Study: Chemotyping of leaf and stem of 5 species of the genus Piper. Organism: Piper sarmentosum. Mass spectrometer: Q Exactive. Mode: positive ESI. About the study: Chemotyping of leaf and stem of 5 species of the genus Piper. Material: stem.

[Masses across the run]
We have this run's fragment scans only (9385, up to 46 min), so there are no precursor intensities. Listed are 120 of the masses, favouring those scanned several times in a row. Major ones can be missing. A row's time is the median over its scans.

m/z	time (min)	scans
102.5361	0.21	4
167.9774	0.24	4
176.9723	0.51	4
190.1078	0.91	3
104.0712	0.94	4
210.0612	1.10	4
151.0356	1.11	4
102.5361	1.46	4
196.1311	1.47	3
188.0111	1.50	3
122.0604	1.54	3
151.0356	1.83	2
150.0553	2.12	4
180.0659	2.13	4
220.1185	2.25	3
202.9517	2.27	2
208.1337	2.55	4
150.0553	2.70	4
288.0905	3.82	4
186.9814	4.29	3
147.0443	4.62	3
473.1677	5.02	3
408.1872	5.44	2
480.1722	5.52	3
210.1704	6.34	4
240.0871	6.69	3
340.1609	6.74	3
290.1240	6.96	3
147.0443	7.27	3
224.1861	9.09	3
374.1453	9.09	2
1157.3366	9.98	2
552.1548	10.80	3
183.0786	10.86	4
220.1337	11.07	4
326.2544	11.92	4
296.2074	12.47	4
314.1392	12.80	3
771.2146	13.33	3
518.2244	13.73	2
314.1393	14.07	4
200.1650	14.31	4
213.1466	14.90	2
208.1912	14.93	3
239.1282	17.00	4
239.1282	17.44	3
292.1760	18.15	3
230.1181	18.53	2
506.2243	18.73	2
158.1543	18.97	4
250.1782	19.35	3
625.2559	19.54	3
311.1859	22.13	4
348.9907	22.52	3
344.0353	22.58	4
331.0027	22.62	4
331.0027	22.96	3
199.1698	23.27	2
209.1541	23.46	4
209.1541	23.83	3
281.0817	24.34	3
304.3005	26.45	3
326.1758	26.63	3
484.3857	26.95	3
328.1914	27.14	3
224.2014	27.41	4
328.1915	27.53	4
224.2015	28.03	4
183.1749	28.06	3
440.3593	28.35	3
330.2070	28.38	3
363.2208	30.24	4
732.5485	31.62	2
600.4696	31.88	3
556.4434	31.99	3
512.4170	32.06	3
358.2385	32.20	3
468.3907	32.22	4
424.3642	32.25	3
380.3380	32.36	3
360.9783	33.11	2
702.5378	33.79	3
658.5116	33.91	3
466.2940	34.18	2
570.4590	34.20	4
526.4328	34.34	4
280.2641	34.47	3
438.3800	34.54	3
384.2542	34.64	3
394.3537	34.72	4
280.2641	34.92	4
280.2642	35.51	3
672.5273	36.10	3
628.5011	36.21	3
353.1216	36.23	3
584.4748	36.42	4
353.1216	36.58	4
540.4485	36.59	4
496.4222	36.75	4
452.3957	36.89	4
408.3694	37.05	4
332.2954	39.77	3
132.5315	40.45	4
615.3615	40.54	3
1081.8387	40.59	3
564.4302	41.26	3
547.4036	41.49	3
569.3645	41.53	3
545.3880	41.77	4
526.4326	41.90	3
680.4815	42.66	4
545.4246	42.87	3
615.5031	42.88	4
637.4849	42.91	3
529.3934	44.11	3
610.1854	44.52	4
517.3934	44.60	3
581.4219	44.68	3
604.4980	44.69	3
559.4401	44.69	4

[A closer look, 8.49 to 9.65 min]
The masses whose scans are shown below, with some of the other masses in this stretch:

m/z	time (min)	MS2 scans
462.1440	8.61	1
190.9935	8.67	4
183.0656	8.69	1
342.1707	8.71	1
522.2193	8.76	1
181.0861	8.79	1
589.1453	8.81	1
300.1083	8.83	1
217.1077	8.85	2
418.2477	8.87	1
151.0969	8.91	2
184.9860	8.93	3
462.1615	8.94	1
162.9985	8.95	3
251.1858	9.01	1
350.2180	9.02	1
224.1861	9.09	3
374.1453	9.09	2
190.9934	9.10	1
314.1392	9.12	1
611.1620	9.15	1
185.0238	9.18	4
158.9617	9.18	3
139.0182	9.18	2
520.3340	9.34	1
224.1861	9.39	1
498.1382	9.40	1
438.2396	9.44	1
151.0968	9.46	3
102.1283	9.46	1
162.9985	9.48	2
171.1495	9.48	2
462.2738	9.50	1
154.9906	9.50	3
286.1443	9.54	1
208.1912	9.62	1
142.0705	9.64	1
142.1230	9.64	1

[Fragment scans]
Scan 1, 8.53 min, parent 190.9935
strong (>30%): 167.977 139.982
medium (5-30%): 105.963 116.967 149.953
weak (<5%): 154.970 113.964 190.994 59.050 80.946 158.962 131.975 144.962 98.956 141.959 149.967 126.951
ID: Reads as inorganic or metal-containing ion. Confidence 0.80.

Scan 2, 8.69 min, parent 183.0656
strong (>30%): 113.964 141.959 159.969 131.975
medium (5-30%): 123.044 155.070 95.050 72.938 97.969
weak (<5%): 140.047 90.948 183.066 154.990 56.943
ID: Likely formula C9H10O4 ([M+H]+, ion C9H11O4+). Some main peaks are unassigned, so the spectrum may be mixed.

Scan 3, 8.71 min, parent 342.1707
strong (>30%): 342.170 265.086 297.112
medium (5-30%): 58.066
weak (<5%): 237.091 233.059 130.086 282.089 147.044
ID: Ion formula C20H24NO4+; adduct and structure open. Confidence 1.00.
Assigned peaks: m/z 342.170 precursor; m/z 297.112 C18H17O4+; m/z 265.086 C17H13O3+; m/z 58.066 C3H8N+

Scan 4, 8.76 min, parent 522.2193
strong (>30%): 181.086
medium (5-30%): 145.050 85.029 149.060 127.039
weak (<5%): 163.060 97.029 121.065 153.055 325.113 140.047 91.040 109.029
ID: [M+NH4]+ of C22H32O13; a weak lead is C=CCc1cc(OC)c(OC2OC(CO)C(O)C(O)C2O)c(OC2OC(CO)C(O)C(O)C2O)c1 or something close to it. Confidence 0.51. Likely class: Organooxygen compounds.
Assigned peaks: m/z 181.086 C10H13O3+; m/z 149.060 C9H9O2+; m/z 145.050 C6H9O4+; m/z 127.039 C6H7O3+; m/z 85.029 C4H5O2+

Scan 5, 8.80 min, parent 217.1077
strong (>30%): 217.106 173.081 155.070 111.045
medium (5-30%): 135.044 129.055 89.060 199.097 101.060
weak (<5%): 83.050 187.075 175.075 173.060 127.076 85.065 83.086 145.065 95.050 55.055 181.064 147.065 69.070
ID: [M+H]+ of C10H16O5; best candidate, uncertain: Lactone G (AA-DEG), O=C1CCCCC(=O)OCCOCCO1. Confidence 0.61.
Candidates for C10H16O5 [M+H]+, with the chance of each: 0.61 Lactone G (AA-DEG), O=C1CCCCC(=O)OCCOCCO1; 0.39 other
Assigned peaks: m/z 217.106 precursor; m/z 199.097 C10H15O4+; m/z 173.081 C8H13O4+; m/z 155.070 C8H11O3+; m/z 135.044 C8H7O2+; m/z 129.055 C6H9O3+; m/z 111.045 C6H7O2+; m/z 101.060 C5H9O2+; m/z 89.060 C4H9O2+; m/z 83.050 C5H7O+

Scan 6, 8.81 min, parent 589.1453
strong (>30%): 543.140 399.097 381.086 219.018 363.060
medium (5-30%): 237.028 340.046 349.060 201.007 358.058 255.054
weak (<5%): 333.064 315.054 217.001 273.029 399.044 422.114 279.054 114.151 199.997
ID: Best ion formula, uncertain: C26H28NaO14+. What was isolated is the M+2 isotope of that ion.

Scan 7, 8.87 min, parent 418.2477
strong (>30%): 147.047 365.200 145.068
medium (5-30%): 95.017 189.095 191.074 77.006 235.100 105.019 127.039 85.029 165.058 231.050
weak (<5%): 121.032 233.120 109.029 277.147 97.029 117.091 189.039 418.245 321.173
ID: By mass alone: 127.039 C6H7O3+, 105.019 C3H5O4+.

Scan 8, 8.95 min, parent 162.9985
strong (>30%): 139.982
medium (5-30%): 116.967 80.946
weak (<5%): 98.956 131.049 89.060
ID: Reads as inorganic or metal-containing ion. Confidence 0.80.

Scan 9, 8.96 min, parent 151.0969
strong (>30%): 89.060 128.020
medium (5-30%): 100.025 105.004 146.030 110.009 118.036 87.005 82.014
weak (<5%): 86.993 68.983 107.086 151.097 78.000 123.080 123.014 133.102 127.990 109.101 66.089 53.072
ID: [M+H]+ of C6H14O4, probably Triethylene glycol, OCCOCCOCCO. Some main peaks are unassigned, so the spectrum may be mixed.

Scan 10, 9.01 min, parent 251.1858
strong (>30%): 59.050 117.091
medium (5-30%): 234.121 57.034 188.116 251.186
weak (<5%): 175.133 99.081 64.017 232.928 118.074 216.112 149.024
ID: [M+H]+ of C12H26O5; a weak lead is Tetrapropylene glycol, CC(O)COC(C)COC(C)COC(C)CO or something close to it. Confidence 0.51. Likely class: Organooxygen compounds.
Candidates for C12H26O5 [M+H]+, with the chance of each: 0.33 Tetrapropylene glycol, CC(O)COC(C)COC(C)COC(C)CO; 0.07 CC(O)COCC(C)OC(C)COCC(C)O; 0.06 1-[2-[2-(2-hydroxypropoxy)propoxy]propoxy]propan-2-ol, CC(O)COCC(C)OCC(C)OCC(C)O; 0.04 3-[3-[3-(3-hydroxypropoxy)propoxy]propoxy]propan-1-ol, OCCCOCCCOCCCOCCCO; 0.50 other
Assigned peaks: m/z 251.186 precursor; m/z 175.133 C9H19O3+; m/z 117.091 C6H13O2+; m/z 59.050 C3H7O+; m/z 57.034 C3H5O+

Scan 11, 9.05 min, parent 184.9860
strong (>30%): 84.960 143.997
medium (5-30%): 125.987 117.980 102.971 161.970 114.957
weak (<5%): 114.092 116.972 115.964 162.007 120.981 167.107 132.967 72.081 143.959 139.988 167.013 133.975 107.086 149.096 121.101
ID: Reads as inorganic or metal-containing ion. Confidence 0.80.

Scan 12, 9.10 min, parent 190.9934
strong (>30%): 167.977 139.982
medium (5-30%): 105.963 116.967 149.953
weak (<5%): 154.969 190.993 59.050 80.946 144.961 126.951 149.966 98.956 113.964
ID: Reads as inorganic or metal-containing ion. Confidence 0.80.

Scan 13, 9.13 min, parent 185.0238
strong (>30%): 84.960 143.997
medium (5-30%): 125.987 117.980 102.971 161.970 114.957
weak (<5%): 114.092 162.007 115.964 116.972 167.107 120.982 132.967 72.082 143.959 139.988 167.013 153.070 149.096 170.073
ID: Reads as inorganic or metal-containing ion. Confidence 0.80.

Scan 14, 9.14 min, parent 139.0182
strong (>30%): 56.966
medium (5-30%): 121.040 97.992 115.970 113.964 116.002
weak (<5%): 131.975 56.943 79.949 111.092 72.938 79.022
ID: Likely calcium adduct ion: CaC4H7N2O+. Confidence 0.92.

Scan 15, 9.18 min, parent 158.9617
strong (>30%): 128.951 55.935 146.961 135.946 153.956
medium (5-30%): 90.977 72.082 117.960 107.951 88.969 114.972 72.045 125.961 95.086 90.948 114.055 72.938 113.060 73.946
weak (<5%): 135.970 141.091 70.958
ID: Reads as salt cluster ion. Confidence 0.80.

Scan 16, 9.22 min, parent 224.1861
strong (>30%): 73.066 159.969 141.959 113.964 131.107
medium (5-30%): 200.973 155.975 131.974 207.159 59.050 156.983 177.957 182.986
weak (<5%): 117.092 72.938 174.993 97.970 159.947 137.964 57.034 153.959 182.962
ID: Likely formula C10H22O4 ([M+NH4]+, ion C10H26NO4+). Some main peaks are unassigned, so the spectrum may be mixed.

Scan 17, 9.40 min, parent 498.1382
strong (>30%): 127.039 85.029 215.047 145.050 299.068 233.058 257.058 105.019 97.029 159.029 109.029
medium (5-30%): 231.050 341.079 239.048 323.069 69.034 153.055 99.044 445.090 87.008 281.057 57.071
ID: Candidate ion formulas, none certain: C18H29NO13P+ 0.52; C23H25NNaO10+ 0.23. Assuming C18H29NO13P+: fragments: 445.090 C18H22O11P+, 341.079 C15H18O7P+, 323.069 C15H16O6P+, 299.068 C13H16O6P+, 257.058 C11H14O5P+, 239.048 C11H12O4P+, 233.058 C9H14O5P+, 231.050 C9H11O7+, 215.047 C9H12O4P+, 159.029 C6H7O5+, 153.055 C8H9O3+, 145.050 C6H9O4+, 127.039 C6H7O3+, 109.029 C6H5O2+, 105.019 C3H5O4+, 99.044 C5H7O2+, 97.029 C5H5O2+, 87.008 C3H3O3+, 85.029 C4H5O2+, 69.034 C4H5O+, 57.071 C4H9+.

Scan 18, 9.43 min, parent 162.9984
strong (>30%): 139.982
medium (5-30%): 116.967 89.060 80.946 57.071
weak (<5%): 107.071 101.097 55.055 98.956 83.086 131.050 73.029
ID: Reads as inorganic or metal-containing ion. Confidence 0.80.

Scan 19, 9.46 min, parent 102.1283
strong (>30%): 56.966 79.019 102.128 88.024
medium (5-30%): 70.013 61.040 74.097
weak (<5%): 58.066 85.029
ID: Best ion formula, uncertain: C6H16N+. The call may need more than this one scan. Some main peaks are unassigned, so the spectrum may be mixed.

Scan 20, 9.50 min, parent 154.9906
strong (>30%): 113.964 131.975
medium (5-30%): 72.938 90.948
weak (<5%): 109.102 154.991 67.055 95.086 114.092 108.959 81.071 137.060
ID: Reads as inorganic or metal-containing ion. Confidence 0.80.

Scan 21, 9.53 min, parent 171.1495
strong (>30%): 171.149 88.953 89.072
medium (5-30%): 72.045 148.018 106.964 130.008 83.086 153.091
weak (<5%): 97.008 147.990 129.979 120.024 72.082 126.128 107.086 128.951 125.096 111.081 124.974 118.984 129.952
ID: Ion formula C9H19N2O+; adduct and structure open.

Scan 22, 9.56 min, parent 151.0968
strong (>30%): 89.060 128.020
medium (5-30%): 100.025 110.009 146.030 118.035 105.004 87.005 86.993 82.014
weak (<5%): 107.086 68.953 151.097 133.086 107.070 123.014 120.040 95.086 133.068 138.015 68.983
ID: [M+H]+ of C6H14O4, probably Triethylene glycol, OCCOCCOCCO. Some main peaks are unassigned, so the spectrum may be mixed.

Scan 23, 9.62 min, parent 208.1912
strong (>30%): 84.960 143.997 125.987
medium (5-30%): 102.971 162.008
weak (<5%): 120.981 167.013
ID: Best ion formula, uncertain: C10H26NO3+. The call may need more than this one scan. Some main peaks are unassigned, so the spectrum may be mixed.

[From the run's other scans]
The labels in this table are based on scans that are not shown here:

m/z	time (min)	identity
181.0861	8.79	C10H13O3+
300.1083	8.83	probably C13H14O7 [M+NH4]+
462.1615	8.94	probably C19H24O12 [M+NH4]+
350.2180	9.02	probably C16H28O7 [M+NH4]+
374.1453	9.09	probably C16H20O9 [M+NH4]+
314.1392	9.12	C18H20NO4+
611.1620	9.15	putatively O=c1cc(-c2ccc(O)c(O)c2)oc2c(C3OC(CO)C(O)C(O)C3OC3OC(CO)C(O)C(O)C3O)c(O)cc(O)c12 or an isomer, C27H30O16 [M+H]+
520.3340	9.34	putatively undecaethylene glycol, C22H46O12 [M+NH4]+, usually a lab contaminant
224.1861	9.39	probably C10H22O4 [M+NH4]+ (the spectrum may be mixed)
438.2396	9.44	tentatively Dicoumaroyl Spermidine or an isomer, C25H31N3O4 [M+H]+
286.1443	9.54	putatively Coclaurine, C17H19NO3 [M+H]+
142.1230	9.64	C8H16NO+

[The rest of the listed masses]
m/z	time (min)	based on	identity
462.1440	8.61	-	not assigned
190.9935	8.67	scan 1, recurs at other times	probably an inorganic or metal-containing ion (perhaps background, or a peak's tail)
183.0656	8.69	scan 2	probably C9H10O4 [M+H]+ (the spectrum may be mixed)
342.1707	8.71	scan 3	C20H24NO4+
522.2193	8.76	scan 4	tentatively C=CCc1cc(OC)c(OC2OC(CO)C(O)C(O)C2O)c(OC2OC(CO)C(O)C(O)C2O)c1 or an isomer, C22H32O13 [M+NH4]+
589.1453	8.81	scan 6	perhaps an isotope peak of C26H28NaO14+
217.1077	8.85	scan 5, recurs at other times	tentatively Lactone G (AA-DEG), C10H16O5 [M+H]+, usually a lab contaminant (perhaps background, or a peak's tail)
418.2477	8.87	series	probably an ethoxylated polymer, in a series with steps of C2H4O
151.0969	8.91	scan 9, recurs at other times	likely Triethylene glycol, C6H14O4 [M+H]+ (the spectrum may be mixed), usually a lab contaminant (perhaps background, or a peak's tail)
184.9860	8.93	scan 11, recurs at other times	probably an inorganic or metal-containing ion (perhaps background, or a peak's tail)
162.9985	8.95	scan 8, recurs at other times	probably an inorganic or metal-containing ion (perhaps background, or a peak's tail)
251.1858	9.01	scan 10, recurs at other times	tentatively Tetrapropylene glycol or an isomer, C12H26O5 [M+H]+, usually a lab contaminant (perhaps background, or a peak's tail)
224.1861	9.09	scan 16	probably C10H22O4 [M+NH4]+ (the spectrum may be mixed)
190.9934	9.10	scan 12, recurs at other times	probably an inorganic or metal-containing ion (perhaps background, or a peak's tail)
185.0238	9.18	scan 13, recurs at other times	probably an inorganic or metal-containing ion (perhaps background, or a peak's tail)
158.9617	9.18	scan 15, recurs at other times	probably a salt cluster ion (perhaps background, or a peak's tail)
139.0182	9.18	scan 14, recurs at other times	probably a calcium adduct ion (perhaps background, or a peak's tail)
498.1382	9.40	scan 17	not assigned
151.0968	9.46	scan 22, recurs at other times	likely Triethylene glycol, C6H14O4 [M+H]+ (the spectrum may be mixed), usually a lab contaminant (perhaps background, or a peak's tail)
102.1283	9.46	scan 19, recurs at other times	tentatively C6H16N+ (the spectrum may be mixed) (perhaps background, or a peak's tail)
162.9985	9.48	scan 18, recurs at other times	probably an inorganic or metal-containing ion (perhaps background, or a peak's tail)
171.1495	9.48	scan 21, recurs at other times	probably C9H19N2O+ (perhaps background, or a peak's tail)
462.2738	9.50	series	probably an ethoxylated polymer, in a series with steps of C2H4O
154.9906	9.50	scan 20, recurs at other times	probably an inorganic or metal-containing ion (perhaps background, or a peak's tail)
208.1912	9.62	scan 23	tentatively C10H26NO3+ (the spectrum may be mixed)
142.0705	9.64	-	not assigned